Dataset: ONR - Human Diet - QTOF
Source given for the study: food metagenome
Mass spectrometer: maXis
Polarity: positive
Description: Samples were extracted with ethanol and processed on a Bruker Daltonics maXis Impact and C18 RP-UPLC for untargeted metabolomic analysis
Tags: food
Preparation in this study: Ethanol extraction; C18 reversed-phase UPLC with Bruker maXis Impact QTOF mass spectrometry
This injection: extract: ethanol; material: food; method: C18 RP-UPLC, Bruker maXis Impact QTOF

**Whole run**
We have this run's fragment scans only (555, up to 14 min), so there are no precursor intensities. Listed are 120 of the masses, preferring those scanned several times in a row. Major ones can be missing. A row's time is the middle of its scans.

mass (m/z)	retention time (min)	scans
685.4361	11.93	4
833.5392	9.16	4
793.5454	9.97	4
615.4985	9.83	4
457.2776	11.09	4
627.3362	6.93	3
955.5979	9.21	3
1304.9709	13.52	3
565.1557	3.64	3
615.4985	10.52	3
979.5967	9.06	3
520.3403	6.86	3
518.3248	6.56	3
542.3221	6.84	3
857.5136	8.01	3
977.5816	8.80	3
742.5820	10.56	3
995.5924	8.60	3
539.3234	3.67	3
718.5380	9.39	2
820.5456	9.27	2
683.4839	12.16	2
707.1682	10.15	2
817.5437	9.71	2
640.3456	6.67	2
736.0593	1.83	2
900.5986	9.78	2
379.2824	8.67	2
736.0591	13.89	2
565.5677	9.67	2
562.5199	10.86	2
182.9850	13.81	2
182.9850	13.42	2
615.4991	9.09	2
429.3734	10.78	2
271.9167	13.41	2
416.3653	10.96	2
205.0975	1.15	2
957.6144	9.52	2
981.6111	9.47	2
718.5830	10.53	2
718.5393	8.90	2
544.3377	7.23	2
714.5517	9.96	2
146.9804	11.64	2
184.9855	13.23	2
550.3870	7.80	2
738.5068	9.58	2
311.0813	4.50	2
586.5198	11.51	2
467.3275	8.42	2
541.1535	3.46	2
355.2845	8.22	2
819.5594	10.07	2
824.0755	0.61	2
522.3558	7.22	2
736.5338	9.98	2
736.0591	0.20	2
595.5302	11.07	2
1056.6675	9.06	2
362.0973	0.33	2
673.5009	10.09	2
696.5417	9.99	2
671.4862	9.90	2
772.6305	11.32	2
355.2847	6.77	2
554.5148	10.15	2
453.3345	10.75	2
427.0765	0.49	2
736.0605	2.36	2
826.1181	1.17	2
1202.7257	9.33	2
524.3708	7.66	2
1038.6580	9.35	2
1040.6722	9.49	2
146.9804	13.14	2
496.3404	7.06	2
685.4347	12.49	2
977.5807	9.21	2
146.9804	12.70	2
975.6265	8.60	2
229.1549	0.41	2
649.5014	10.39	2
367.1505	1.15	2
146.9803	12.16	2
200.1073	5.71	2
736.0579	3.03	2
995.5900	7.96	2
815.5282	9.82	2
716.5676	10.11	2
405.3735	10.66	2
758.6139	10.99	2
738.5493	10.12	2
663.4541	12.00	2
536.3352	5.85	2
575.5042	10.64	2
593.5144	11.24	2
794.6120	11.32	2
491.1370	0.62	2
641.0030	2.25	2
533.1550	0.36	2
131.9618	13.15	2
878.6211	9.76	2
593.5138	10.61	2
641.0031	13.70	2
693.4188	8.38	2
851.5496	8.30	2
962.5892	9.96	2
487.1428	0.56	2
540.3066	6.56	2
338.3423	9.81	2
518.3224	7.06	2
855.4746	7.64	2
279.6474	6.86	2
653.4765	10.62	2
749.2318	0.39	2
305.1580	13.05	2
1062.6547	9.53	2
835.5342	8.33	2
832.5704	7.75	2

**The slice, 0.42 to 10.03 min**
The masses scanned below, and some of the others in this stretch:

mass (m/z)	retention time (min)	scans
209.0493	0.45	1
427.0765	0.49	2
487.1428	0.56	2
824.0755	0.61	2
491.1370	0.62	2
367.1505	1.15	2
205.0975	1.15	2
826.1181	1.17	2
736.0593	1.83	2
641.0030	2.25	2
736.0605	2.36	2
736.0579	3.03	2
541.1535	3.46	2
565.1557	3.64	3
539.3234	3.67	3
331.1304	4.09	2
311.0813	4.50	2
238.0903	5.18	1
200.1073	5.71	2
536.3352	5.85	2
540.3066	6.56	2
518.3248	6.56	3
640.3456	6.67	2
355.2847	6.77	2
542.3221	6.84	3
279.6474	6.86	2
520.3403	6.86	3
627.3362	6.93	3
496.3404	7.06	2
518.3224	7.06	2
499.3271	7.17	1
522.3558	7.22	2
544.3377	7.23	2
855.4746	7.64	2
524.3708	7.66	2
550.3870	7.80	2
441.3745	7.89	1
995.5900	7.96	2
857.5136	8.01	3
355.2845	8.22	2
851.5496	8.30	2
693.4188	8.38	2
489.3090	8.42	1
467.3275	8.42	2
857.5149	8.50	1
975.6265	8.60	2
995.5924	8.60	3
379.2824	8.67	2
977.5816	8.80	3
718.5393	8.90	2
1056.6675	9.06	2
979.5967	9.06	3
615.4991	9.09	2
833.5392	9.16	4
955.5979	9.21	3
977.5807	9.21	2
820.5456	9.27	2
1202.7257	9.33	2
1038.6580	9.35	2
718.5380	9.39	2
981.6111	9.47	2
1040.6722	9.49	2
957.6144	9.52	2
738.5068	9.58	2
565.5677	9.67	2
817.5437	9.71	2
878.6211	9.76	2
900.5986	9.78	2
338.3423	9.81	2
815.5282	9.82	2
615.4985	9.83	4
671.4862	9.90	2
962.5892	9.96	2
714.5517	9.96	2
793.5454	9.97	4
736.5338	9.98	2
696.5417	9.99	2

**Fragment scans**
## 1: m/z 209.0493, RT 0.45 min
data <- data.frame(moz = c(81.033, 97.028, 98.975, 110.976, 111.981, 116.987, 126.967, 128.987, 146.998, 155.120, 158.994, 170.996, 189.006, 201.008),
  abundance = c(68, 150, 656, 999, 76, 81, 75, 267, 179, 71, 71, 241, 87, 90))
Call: Likely calcium adduct ion: CaC6H16NO2Cl+. Estimated probability 0.73.

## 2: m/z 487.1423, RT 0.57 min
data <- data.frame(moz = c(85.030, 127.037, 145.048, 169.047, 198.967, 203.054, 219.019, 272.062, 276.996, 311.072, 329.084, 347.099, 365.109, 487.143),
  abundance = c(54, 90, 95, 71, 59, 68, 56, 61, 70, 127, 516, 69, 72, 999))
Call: Ion formula probably C19H28NaO13+.

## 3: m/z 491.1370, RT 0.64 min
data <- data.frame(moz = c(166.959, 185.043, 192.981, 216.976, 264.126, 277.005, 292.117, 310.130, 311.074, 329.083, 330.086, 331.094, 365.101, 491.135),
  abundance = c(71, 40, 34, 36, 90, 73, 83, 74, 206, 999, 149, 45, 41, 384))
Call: Ion formula C18H28NaO14+; adduct and structure open. A better scan would help confirm this.

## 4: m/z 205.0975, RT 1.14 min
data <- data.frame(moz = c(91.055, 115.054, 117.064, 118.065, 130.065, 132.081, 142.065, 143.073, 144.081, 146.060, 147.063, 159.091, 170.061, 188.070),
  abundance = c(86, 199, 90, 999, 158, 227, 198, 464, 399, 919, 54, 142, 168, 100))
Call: [M+H]+ of Tryptophan (C11H12N2O2); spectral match. NC(Cc1c[nH]c2ccccc12)C(=O)O. Compound class: Organoheterocyclic compounds / Indoles and derivatives.
Peak formulas, by exact mass:
  170.061: C11H8NO+ (loss of H2O + NH3)
  146.060: C9H8NO+ (loss of C2H5NO)
  144.081: C10H10N+ (loss of CH3NO2)
  143.073: C10H9N+•
  142.065: C10H8N+ (loss of CH5NO2)
  132.081: C9H10N+ (*Cc1c[nH]c2ccccc12)
  130.065: C9H8N+ indolylmethyl (quinolinium)
  118.065: C8H8N+ (*c1c[nH]c2ccccc12)
  115.054: C9H7+ (loss of C2H6N2O2)
  91.055: C7H7+

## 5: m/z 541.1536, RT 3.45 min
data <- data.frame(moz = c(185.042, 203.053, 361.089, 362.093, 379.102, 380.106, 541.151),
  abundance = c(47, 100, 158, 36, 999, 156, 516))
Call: Level 2: Arillatose B | C22H30O14 | [M+Na]+ | C(O)C1(OC2OC(COC(=O)C=Cc3ccc(O)c(OC)c3)C(O)C(O)C2O)OC(CO)C(O)C1O Ambiguous: Sibiricose A5 (COc1cc(C=CC(=O)OC2C(O)C(CO)OC2(CO)OC2OC(CO)C(O)C(O)C2O)ccc1O) fits too. Class: Phenylpropanoids and polyketides > Cinnamic acids and derivatives.
Peak formulas, by exact mass:
  541.151: C22H30NaO14+ (precursor)
  379.102: C16H20NaO9+
  203.053: C6H12NaO6+
  185.042: C6H10NaO5+

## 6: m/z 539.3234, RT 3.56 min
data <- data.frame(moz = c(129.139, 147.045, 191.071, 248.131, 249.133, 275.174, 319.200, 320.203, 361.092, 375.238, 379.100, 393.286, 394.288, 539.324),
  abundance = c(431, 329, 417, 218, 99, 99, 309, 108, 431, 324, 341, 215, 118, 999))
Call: Ion C30H43N4O5+, likely [M+H]+ of C30H42N4O5; structure open. Estimated probability 0.95.
Peak formulas, by exact mass:
  539.324: C30H43N4O5+ (precursor)
  394.288: C27H38O2+•
  393.286: C21H37N4O3+
  248.131: C17H16N2+•
  191.071: C11H11O3+
  147.045: C9H7O2+
  129.139: C7H17N2+
Chance of each structure for C30H42N4O5 [M+H]+:
  COc1ccc(C=CC(=O)N2CCCCNCCCNC(c3ccc(O)cc3)CC(=O)NCCC2)cc1OC (in silico), p=0.13
  not listed, p=0.87

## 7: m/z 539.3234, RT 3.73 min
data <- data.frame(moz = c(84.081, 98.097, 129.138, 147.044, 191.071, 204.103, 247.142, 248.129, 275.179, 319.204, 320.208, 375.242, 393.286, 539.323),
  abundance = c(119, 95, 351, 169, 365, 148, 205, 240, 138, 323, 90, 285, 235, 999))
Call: Ion C30H43N4O5+, likely [M+H]+ of C30H42N4O5; structure open. Estimated probability 0.98.
Peak formulas, by exact mass:
  539.323: C30H43N4O5+ (precursor)
  393.286: C21H37N4O3+
  375.242: C22H33NO4+•
  248.129: C14H18NO3+
  204.103: C12H14NO2+
  191.071: C11H11O3+
  147.044: C9H7O2+
  129.138: C7H17N2+
  98.097: C6H12N+
  84.081: C5H10N+
Chance of each structure for C30H42N4O5 [M+H]+:
  COc1ccc(C=CC(=O)N2CCCCNCCCNC(c3ccc(O)cc3)CC(=O)NCCC2)cc1OC (in silico), p=0.13
  not listed, p=0.87

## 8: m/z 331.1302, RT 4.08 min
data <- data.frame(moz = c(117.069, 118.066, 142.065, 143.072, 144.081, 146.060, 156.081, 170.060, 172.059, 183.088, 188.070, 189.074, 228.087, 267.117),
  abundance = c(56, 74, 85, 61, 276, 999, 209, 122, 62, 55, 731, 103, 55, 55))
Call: By mass alone: 156.081 C11H10N+, 144.081 C10H10N+, 118.066 C8H8N+.

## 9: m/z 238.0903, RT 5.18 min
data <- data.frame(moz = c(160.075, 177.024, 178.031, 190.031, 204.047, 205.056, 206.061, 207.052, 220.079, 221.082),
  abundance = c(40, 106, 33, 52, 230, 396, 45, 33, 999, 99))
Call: Ion formula probably C12H16NO2S+. Estimated probability 0.70.
Peak formulas, by exact mass:
  220.079: C12H14NOS+ (loss of H2O)
  205.056: C11H11NOS+•
  204.047: C11H10NOS+
  160.075: C10H10NO+ (loss of C2H6OS)

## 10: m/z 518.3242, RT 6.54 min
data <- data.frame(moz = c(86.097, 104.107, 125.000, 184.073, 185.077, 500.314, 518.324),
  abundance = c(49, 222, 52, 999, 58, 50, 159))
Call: Level 3: LPC 18:3 | C26H48NO7P | [M+H]+. Double-bond position and branching are not determined.
Peak formulas, by exact mass:
  518.324: C26H49NO7P+ (precursor)
  500.314: C26H47NO6P+ (loss of H2O)
  184.073: C5H15NO4P+
  125.000: C2H6O4P+
  104.107: C5H14NO+
  86.097: C5H12N+

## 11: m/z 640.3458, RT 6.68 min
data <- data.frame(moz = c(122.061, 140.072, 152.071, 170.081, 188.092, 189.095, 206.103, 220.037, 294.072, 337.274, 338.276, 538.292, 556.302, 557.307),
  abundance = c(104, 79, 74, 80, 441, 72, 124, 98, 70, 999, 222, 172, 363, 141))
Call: Ion C29H55NO12P+, likely [M+H]+ of C29H54NO12P; structure open. Estimated probability 0.98. Likely class: Glycerophospholipids.
Peak formulas, by exact mass:
  337.274: C21H37O3+
  220.037: C7H11NO5P+
  206.103: C8H16NO5+
  188.092: C8H14NO4+
  170.081: C8H12NO3+
  152.071: C8H10NO2+
  140.072: C7H10NO2+
  122.061: C7H8NO+
Chance of each structure for C29H54NO12P [M+H]+:
  CCCCCC=CCC=CCCCCCCCC(=O)OCC(O)COP(=O)(O)OCCNCC1(O)OCC(O)C(O)C1O, p=0.44
  CCCCCC=CCC=CCCCCCCCC(=O)OC(CO)COP(=O)(O)OCCNCC1(O)OCC(O)C(O)C1O, p=0.27
  Hexosyl LPE 18:2, CCCCCC=CCC=CCCCCCCCC(=O)OC(CO)COP(=O)(O)OCCNC1OC(CO)C(O)C(O)C1O, p=0.06
  not listed, p=0.23

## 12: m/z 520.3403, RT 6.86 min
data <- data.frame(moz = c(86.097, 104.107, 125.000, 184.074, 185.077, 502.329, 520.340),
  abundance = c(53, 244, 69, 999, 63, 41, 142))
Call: Fragments are those of a lysophosphatidylcholine. Mass fits LPC 18:2, C26H50NO7P, as [M+H]+.
Peak formulas, by exact mass:
  520.340: C26H51NO7P+ (precursor)
  502.329: C26H49NO6P+ (loss of H2O)
  184.074: C5H15NO4P+
  125.000: C2H6O4P+
  104.107: C5H14NO+
  86.097: C5H12N+

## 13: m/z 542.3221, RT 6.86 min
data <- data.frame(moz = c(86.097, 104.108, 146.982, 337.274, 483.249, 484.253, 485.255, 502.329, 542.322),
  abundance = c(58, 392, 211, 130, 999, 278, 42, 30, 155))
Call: Comes out with scan 12, and together they fit one molecule, C26H50NO7P, as [M+H]+ there and [M+Na]+ here. So this ion is probably C26H50NNaO7P+.
Peak formulas, by exact mass:
  542.322: C26H50NNaO7P+ (precursor)
  483.249: C23H41NaO7P+ (loss of C3H9N)
  337.274: C21H37O3+
  146.982: C2H5NaO4P+
  104.108: C5H14NO+
  86.097: C5H12N+

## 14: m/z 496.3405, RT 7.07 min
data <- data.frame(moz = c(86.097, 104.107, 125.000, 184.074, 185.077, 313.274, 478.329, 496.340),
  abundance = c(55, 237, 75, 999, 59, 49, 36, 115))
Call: Level 3: LPC 16:0 | C24H50NO7P | [M+H]+.
Peak formulas, by exact mass:
  496.340: C24H51NO7P+ (precursor)
  313.274: C19H37O3+
  184.074: C5H15NO4P+
  125.000: C2H6O4P+
  104.107: C5H14NO+
  86.097: C5H12N+

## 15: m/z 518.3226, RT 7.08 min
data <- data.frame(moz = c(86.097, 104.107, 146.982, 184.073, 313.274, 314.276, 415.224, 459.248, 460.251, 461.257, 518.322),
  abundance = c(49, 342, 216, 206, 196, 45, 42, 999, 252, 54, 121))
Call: Appears at about the same time as scan 14, and the two masses fit one molecule, C24H50NO7P, as [M+H]+ there and [M+Na]+ here. Tentative: LPC 16:0 (C24H50NO7P, [M+Na]+). Class: lysophosphatidylcholine.
Peak formulas, by exact mass:
  518.322: C24H50NNaO7P+ (precursor)
  459.248: C21H41NaO7P+ (loss of C3H9N)
  313.274: C19H37O3+
  146.982: C2H5NaO4P+
  104.107: C5H14NO+
  86.097: C5H12N+

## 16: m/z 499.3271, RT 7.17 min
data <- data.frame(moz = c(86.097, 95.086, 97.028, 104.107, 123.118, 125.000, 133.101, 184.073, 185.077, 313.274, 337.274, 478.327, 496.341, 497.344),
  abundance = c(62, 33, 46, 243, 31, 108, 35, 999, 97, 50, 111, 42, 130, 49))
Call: Mass differences fit C6H10O5 to 337.274. By mass alone: 104.107 C5H14NO+, 86.097 C5H12N+.

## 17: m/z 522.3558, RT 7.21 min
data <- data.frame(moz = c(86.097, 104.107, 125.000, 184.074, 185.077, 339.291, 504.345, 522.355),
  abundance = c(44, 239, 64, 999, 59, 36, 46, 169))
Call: LPC 18:1, C26H52NO7P, [M+H]+; lysophosphatidylcholine by its class-specific fragments.
Peak formulas, by exact mass:
  522.355: C26H53NO7P+ (precursor)
  504.345: C26H51NO6P+ (loss of H2O)
  184.074: C5H15NO4P+
  125.000: C2H6O4P+
  104.107: C5H14NO+
  86.097: C5H12N+

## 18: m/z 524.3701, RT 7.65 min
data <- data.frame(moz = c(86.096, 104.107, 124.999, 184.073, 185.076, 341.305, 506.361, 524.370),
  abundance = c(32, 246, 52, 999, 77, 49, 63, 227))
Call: Level 3: LPC 18:0 | C26H54NO7P | [M+H]+.
Peak formulas, by exact mass:
  524.370: C26H55NO7P+ (precursor)
  506.361: C26H53NO6P+ (loss of H2O)
  341.305: C21H41O3+
  184.073: C5H15NO4P+
  124.999: C2H6O4P+
  104.107: C5H14NO+

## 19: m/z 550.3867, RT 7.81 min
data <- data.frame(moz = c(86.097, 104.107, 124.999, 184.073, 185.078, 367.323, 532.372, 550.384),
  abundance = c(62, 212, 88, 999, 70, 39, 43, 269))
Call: Fragments are those of a lysophosphatidylcholine. Mass fits LPC 20:1, C28H56NO7P, as [M+H]+.
Peak formulas, by exact mass:
  550.384: C28H57NO7P+ (precursor)
  184.073: C5H15NO4P+
  124.999: C2H6O4P+
  104.107: C5H14NO+
  86.097: C5H12N+

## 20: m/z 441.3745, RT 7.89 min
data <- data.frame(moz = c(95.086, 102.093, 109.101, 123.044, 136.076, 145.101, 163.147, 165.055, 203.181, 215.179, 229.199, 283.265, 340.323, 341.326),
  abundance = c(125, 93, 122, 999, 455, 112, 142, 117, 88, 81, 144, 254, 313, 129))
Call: By mass alone: 136.076 C8H10NO+, 95.086 C7H11+.

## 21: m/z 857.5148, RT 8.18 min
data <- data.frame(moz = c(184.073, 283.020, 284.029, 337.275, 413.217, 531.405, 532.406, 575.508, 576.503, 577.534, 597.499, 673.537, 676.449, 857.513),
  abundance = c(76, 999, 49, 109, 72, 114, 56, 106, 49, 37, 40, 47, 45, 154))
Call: Likely the lipid PI 34:2 (C43H79O13P, [M+Na]+). Estimated probability 0.71.
Peak formulas, by exact mass:
  857.513: C43H79NaO13P+ (precursor)
  597.499: C34H71NaO4P+
  531.405: C33H55O5+
  413.217: C21H33O8+
  337.275: C21H37O3+
  283.020: C6H13NaO9P+

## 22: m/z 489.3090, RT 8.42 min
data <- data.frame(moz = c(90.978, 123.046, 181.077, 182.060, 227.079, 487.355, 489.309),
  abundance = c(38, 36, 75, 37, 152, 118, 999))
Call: Ion formula C29H42N2NaO3+; adduct and structure open. This ion alone may not settle the call.

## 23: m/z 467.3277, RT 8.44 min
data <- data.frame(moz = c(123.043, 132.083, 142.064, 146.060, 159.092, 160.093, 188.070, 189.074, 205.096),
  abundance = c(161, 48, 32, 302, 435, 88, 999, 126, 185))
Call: [M+H]+ of FA 18:2 amide of tryptophan, C29H42N2O3; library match, given at the level the spectrum supports. Compound class: N-acyl amide.
Peak formulas, by exact mass:
  188.070: C11H10NO2+
  159.092: C10H11N2+
  146.060: C9H8NO+

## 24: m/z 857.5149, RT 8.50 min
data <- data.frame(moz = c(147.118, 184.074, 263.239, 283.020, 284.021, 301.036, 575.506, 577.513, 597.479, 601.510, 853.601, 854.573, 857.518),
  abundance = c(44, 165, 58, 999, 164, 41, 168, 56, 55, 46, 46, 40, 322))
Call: Ion C43H79NaO13P+, likely [M+Na]+ of C43H79O13P; structure open. Estimated probability 0.95. Likely class: Glycerophospholipids.
Peak formulas, by exact mass:
  857.518: C43H79NaO13P+ (precursor)
  575.506: C37H67O4+
  301.036: C15H9O7+
  283.020: C6H13NaO9P+
  147.118: C11H15+

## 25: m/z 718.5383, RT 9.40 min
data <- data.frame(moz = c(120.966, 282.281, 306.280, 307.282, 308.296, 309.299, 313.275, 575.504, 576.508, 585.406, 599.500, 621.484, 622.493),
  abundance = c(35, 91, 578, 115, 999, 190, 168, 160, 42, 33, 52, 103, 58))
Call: Ion formula C39H77NO8P+; adduct and structure open. Estimated probability 0.95. Likely class: Glycerophospholipids.
Peak formulas, by exact mass:
  575.504: C37H67O4+
  313.275: C19H37O3+
  308.296: C20H38NO+
  306.280: C20H36NO+

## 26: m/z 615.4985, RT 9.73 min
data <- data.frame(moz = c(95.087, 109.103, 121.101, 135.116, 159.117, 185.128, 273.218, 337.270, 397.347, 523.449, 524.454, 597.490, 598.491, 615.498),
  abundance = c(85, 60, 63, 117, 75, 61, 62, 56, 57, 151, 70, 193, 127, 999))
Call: Ion formula probably C39H67O5+.

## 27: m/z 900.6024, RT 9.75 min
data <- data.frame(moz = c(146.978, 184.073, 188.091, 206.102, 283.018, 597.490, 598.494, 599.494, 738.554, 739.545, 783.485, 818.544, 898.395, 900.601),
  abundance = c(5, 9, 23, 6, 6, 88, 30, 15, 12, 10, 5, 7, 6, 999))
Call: Ion formula probably C46H87NNaO14+. This ion alone may not settle the call.

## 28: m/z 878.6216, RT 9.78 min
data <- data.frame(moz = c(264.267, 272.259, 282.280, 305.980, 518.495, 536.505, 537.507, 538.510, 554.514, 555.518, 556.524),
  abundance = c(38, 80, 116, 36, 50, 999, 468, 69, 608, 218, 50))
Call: Tentatively the lipid Hex2Cer 34:1;O3 (C46H87NO14, [M+H]+). Estimated probability 0.74.
Peak formulas, by exact mass:
  554.514: C34H68NO4+
  536.505: C34H66NO3+
  518.495: C34H64NO2+
  282.280: C18H36NO+
  272.259: C16H34NO2+

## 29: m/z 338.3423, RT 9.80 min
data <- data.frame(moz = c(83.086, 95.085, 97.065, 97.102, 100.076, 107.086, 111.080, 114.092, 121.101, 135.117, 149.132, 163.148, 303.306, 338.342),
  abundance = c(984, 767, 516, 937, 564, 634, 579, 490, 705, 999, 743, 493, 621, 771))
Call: Ion C22H44NO+, likely [M+H]+ of C22H43NO; structure open. Estimated probability 0.97. Likely class: Fatty Acyls.
Peak formulas, by exact mass:
  338.342: C22H44NO+ (precursor)
  303.306: C22H39+ (loss of H2O + NH3)
  163.148: C12H19+
  149.132: C11H17+
  135.117: C10H15+
  121.101: C9H13+
  114.092: C6H12NO+
  111.080: C7H11O+
  107.086: C8H11+
  100.076: C5H10NO+
  97.102: C7H13+
  97.065: C6H9O+
  95.085: C7H11+
  83.086: C6H11+

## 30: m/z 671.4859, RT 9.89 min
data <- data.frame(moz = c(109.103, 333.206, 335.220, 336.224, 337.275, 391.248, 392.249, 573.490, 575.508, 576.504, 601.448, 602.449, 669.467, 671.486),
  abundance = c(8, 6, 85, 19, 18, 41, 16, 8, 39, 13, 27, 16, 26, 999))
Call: Ion formula probably C39H68NaO7+. The call may need more than this one scan. Estimated probability 0.63.
Peak formulas, by exact mass:
  671.486: C39H68NaO7+ (precursor)
  601.448: C37H61O6+
  573.490: C37H65O4+ (loss of C2H3NaO3)
  391.248: C23H35O5+
  337.275: C21H37O3+
  335.220: C18H32NaO4+
  333.206: C20H29O4+

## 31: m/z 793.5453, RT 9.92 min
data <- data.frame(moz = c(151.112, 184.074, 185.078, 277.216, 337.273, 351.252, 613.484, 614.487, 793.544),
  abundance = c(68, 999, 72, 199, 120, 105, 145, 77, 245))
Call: Mass differences fit C6H12O6 to 613.484. By mass alone: 151.112 C10H15O+.

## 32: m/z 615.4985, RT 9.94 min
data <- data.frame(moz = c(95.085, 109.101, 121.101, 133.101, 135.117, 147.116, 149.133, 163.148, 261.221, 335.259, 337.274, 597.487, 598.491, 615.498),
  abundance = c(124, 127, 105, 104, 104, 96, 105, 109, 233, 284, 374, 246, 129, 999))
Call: Ion formula probably C39H67O5+.
Peak formulas, by exact mass:
  615.498: C39H67O5+ (precursor)
  337.274: C21H37O3+
  335.259: C21H35O3+
  261.221: C18H29O+
  163.148: C12H19+
  149.133: C11H17+
  147.116: C11H15+
  135.117: C10H15+
  133.101: C10H13+
  121.101: C9H13+
  109.101: C8H13+
  95.085: C7H11+

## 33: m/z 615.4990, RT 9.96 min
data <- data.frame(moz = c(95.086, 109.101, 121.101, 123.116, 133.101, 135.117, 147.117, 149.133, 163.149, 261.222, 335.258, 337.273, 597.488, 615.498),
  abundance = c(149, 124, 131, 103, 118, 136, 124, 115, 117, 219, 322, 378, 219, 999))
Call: Ion formula C39H67O5+; adduct and structure open. Estimated probability 1.00. Likely class: Glycerolipids.
Peak formulas, by exact mass:
  615.498: C39H67O5+ (precursor)
  597.488: C39H65O4+ (loss of H2O)
  335.258: C21H35O3+
  261.222: C18H29O+
  163.149: C12H19+
  149.133: C11H17+
  147.117: C11H15+
  135.117: C10H15+
  133.101: C10H13+
  123.116: C9H15+
  121.101: C9H13+
  109.101: C8H13+
  95.086: C7H11+

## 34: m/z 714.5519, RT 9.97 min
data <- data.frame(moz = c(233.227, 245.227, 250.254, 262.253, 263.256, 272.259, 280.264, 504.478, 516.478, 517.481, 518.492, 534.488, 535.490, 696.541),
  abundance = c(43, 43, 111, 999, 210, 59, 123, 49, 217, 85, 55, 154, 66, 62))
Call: Tentatively the lipid HexCer 34:2;O3 (C40H75NO9, [M+H]+). Estimated probability 0.53.
Peak formulas, by exact mass:
  696.541: C40H74NO8+ (loss of H2O)
  516.478: C34H62NO2+
  504.478: C33H62NO2+
  280.264: C18H34NO+
  272.259: C16H34NO2+
  262.253: C18H32N+
  250.254: C17H32N+
  245.227: C18H29+
  233.227: C17H29+

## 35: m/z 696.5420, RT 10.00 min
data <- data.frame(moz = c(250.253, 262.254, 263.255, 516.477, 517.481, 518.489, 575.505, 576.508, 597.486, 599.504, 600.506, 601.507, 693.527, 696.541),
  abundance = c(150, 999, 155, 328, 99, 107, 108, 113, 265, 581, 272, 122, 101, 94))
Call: Appears at about the same time as scan 34, and together they fit one molecule, C40H75NO9, as [M+H]+ there and [M+H-H2O]+ here. That would make the ion C40H74NO8+.
Peak formulas, by exact mass:
  696.541: C40H74NO8+ (precursor)
  599.504: C39H67O4+
  575.505: C37H67O4+
  262.254: C18H32N+
  250.253: C17H32N+

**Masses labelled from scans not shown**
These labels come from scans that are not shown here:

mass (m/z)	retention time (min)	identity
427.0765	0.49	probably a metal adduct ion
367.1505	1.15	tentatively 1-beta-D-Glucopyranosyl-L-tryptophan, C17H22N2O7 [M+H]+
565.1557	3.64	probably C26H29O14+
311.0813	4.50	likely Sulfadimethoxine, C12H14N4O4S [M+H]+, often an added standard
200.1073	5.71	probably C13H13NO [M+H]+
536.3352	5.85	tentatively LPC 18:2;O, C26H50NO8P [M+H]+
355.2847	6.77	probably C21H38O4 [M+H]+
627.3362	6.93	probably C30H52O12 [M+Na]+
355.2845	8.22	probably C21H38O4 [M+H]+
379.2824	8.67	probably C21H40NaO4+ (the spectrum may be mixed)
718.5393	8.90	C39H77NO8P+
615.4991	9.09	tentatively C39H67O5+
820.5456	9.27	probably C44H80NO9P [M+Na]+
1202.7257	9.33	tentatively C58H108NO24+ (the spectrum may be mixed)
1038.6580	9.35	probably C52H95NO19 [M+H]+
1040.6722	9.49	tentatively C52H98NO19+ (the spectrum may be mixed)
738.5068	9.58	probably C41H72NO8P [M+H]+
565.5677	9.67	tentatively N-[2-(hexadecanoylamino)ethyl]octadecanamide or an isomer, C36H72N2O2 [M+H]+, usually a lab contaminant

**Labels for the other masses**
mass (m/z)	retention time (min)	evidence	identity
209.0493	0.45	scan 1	probably a calcium adduct ion
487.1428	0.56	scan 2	tentatively C19H28NaO13+
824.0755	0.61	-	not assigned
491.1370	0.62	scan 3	probably C18H28NaO14+
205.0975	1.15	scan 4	putatively Tryptophan, C11H12N2O2 [M+H]+
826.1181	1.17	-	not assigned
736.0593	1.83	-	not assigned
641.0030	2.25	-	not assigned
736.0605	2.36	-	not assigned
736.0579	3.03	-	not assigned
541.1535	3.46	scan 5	putatively Arillatose B or an isomer, C22H30O14 [M+Na]+
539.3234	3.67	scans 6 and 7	probably C30H42N4O5 [M+H]+
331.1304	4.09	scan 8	not assigned
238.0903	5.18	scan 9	tentatively C12H16NO2S+
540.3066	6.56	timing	probably [M+Na]+ of the molecule that gives 518.3248 (LPC 18:3)
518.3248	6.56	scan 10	LPC 18:3, C26H48NO7P [M+H]+
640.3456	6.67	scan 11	probably C29H54NO12P [M+H]+
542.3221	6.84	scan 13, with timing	probably [M+Na]+ of the molecule that gives 520.3403 (LPC 18:2)
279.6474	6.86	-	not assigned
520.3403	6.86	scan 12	LPC 18:2, C26H50NO7P [M+H]+
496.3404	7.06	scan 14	LPC 16:0, C24H50NO7P [M+H]+
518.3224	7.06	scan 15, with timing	probably [M+Na]+ of the molecule that gives 496.3404 (LPC 16:0)
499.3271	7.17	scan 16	not assigned
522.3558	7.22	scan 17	LPC 18:1, C26H52NO7P [M+H]+
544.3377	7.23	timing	probably [M+Na]+ of the molecule that gives 522.3558 (LPC 18:1)
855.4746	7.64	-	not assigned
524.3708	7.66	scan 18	LPC 18:0, C26H54NO7P [M+H]+
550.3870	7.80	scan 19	LPC 20:1, C28H56NO7P [M+H]+
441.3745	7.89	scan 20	not assigned
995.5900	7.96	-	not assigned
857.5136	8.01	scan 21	likely PI 34:2, C43H79O13P [M+Na]+
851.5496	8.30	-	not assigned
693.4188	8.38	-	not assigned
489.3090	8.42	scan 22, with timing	probably [M+Na]+ of the molecule that gives 467.3275 (putatively FA 18:2 amide of tryptophan)
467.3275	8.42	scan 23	putatively FA 18:2 amide of tryptophan, C29H42N2O3 [M+H]+
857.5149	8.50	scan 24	probably C43H79O13P [M+Na]+
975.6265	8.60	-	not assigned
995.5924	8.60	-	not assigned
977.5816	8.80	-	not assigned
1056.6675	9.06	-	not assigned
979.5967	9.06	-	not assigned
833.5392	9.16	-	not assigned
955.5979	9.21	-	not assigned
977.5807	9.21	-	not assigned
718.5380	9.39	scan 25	C39H77NO8P+
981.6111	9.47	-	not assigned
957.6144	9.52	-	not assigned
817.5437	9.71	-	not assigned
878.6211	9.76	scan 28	tentatively Hex2Cer 34:1;O3, C46H87NO14 [M+H]+
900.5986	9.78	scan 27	tentatively C46H87NNaO14+
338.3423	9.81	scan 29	probably C22H43NO [M+H]+
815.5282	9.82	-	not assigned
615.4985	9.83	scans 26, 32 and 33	tentatively C39H67O5+
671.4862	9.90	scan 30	tentatively C39H68NaO7+
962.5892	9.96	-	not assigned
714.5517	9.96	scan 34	tentatively HexCer 34:2;O3, C40H75NO9 [M+H]+
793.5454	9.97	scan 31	not assigned
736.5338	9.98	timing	probably [M+Na]+ of the molecule that gives 714.5517 (tentatively HexCer 34:2;O3)
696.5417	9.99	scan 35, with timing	probably [M+H-H2O]+ of the molecule that gives 714.5517 (tentatively HexCer 34:2;O3)

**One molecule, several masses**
- At 6.56 min, 2 masses probably come from one molecule, LPC 18:3 (C26H48NO7P): 518.3248 [M+H]+ and 540.3066 [M+Na]+.
- At 6.86 min, 2 masses probably come from one molecule, LPC 18:2 (C26H50NO7P): 520.3403 [M+H]+ and 542.3221 [M+Na]+.
- At 7.06 min, 2 masses probably come from one molecule, LPC 16:0 (C24H50NO7P): 496.3404 [M+H]+ and 518.3224 [M+Na]+.
- At 7.22 min, 2 masses probably come from one molecule, LPC 18:1 (C26H52NO7P): 522.3558 [M+H]+ and 544.3377 [M+Na]+.
- At 8.42 min, 2 masses probably come from one molecule, putatively FA 18:2 amide of tryptophan (C29H42N2O3): 467.3275 [M+H]+ and 489.3090 [M+Na]+.
- At 9.96 min, 3 masses probably come from one molecule, tentatively HexCer 34:2;O3 (C40H75NO9): 714.5517 [M+H]+, 736.5338 [M+Na]+ and 696.5417 [M+H-H2O]+.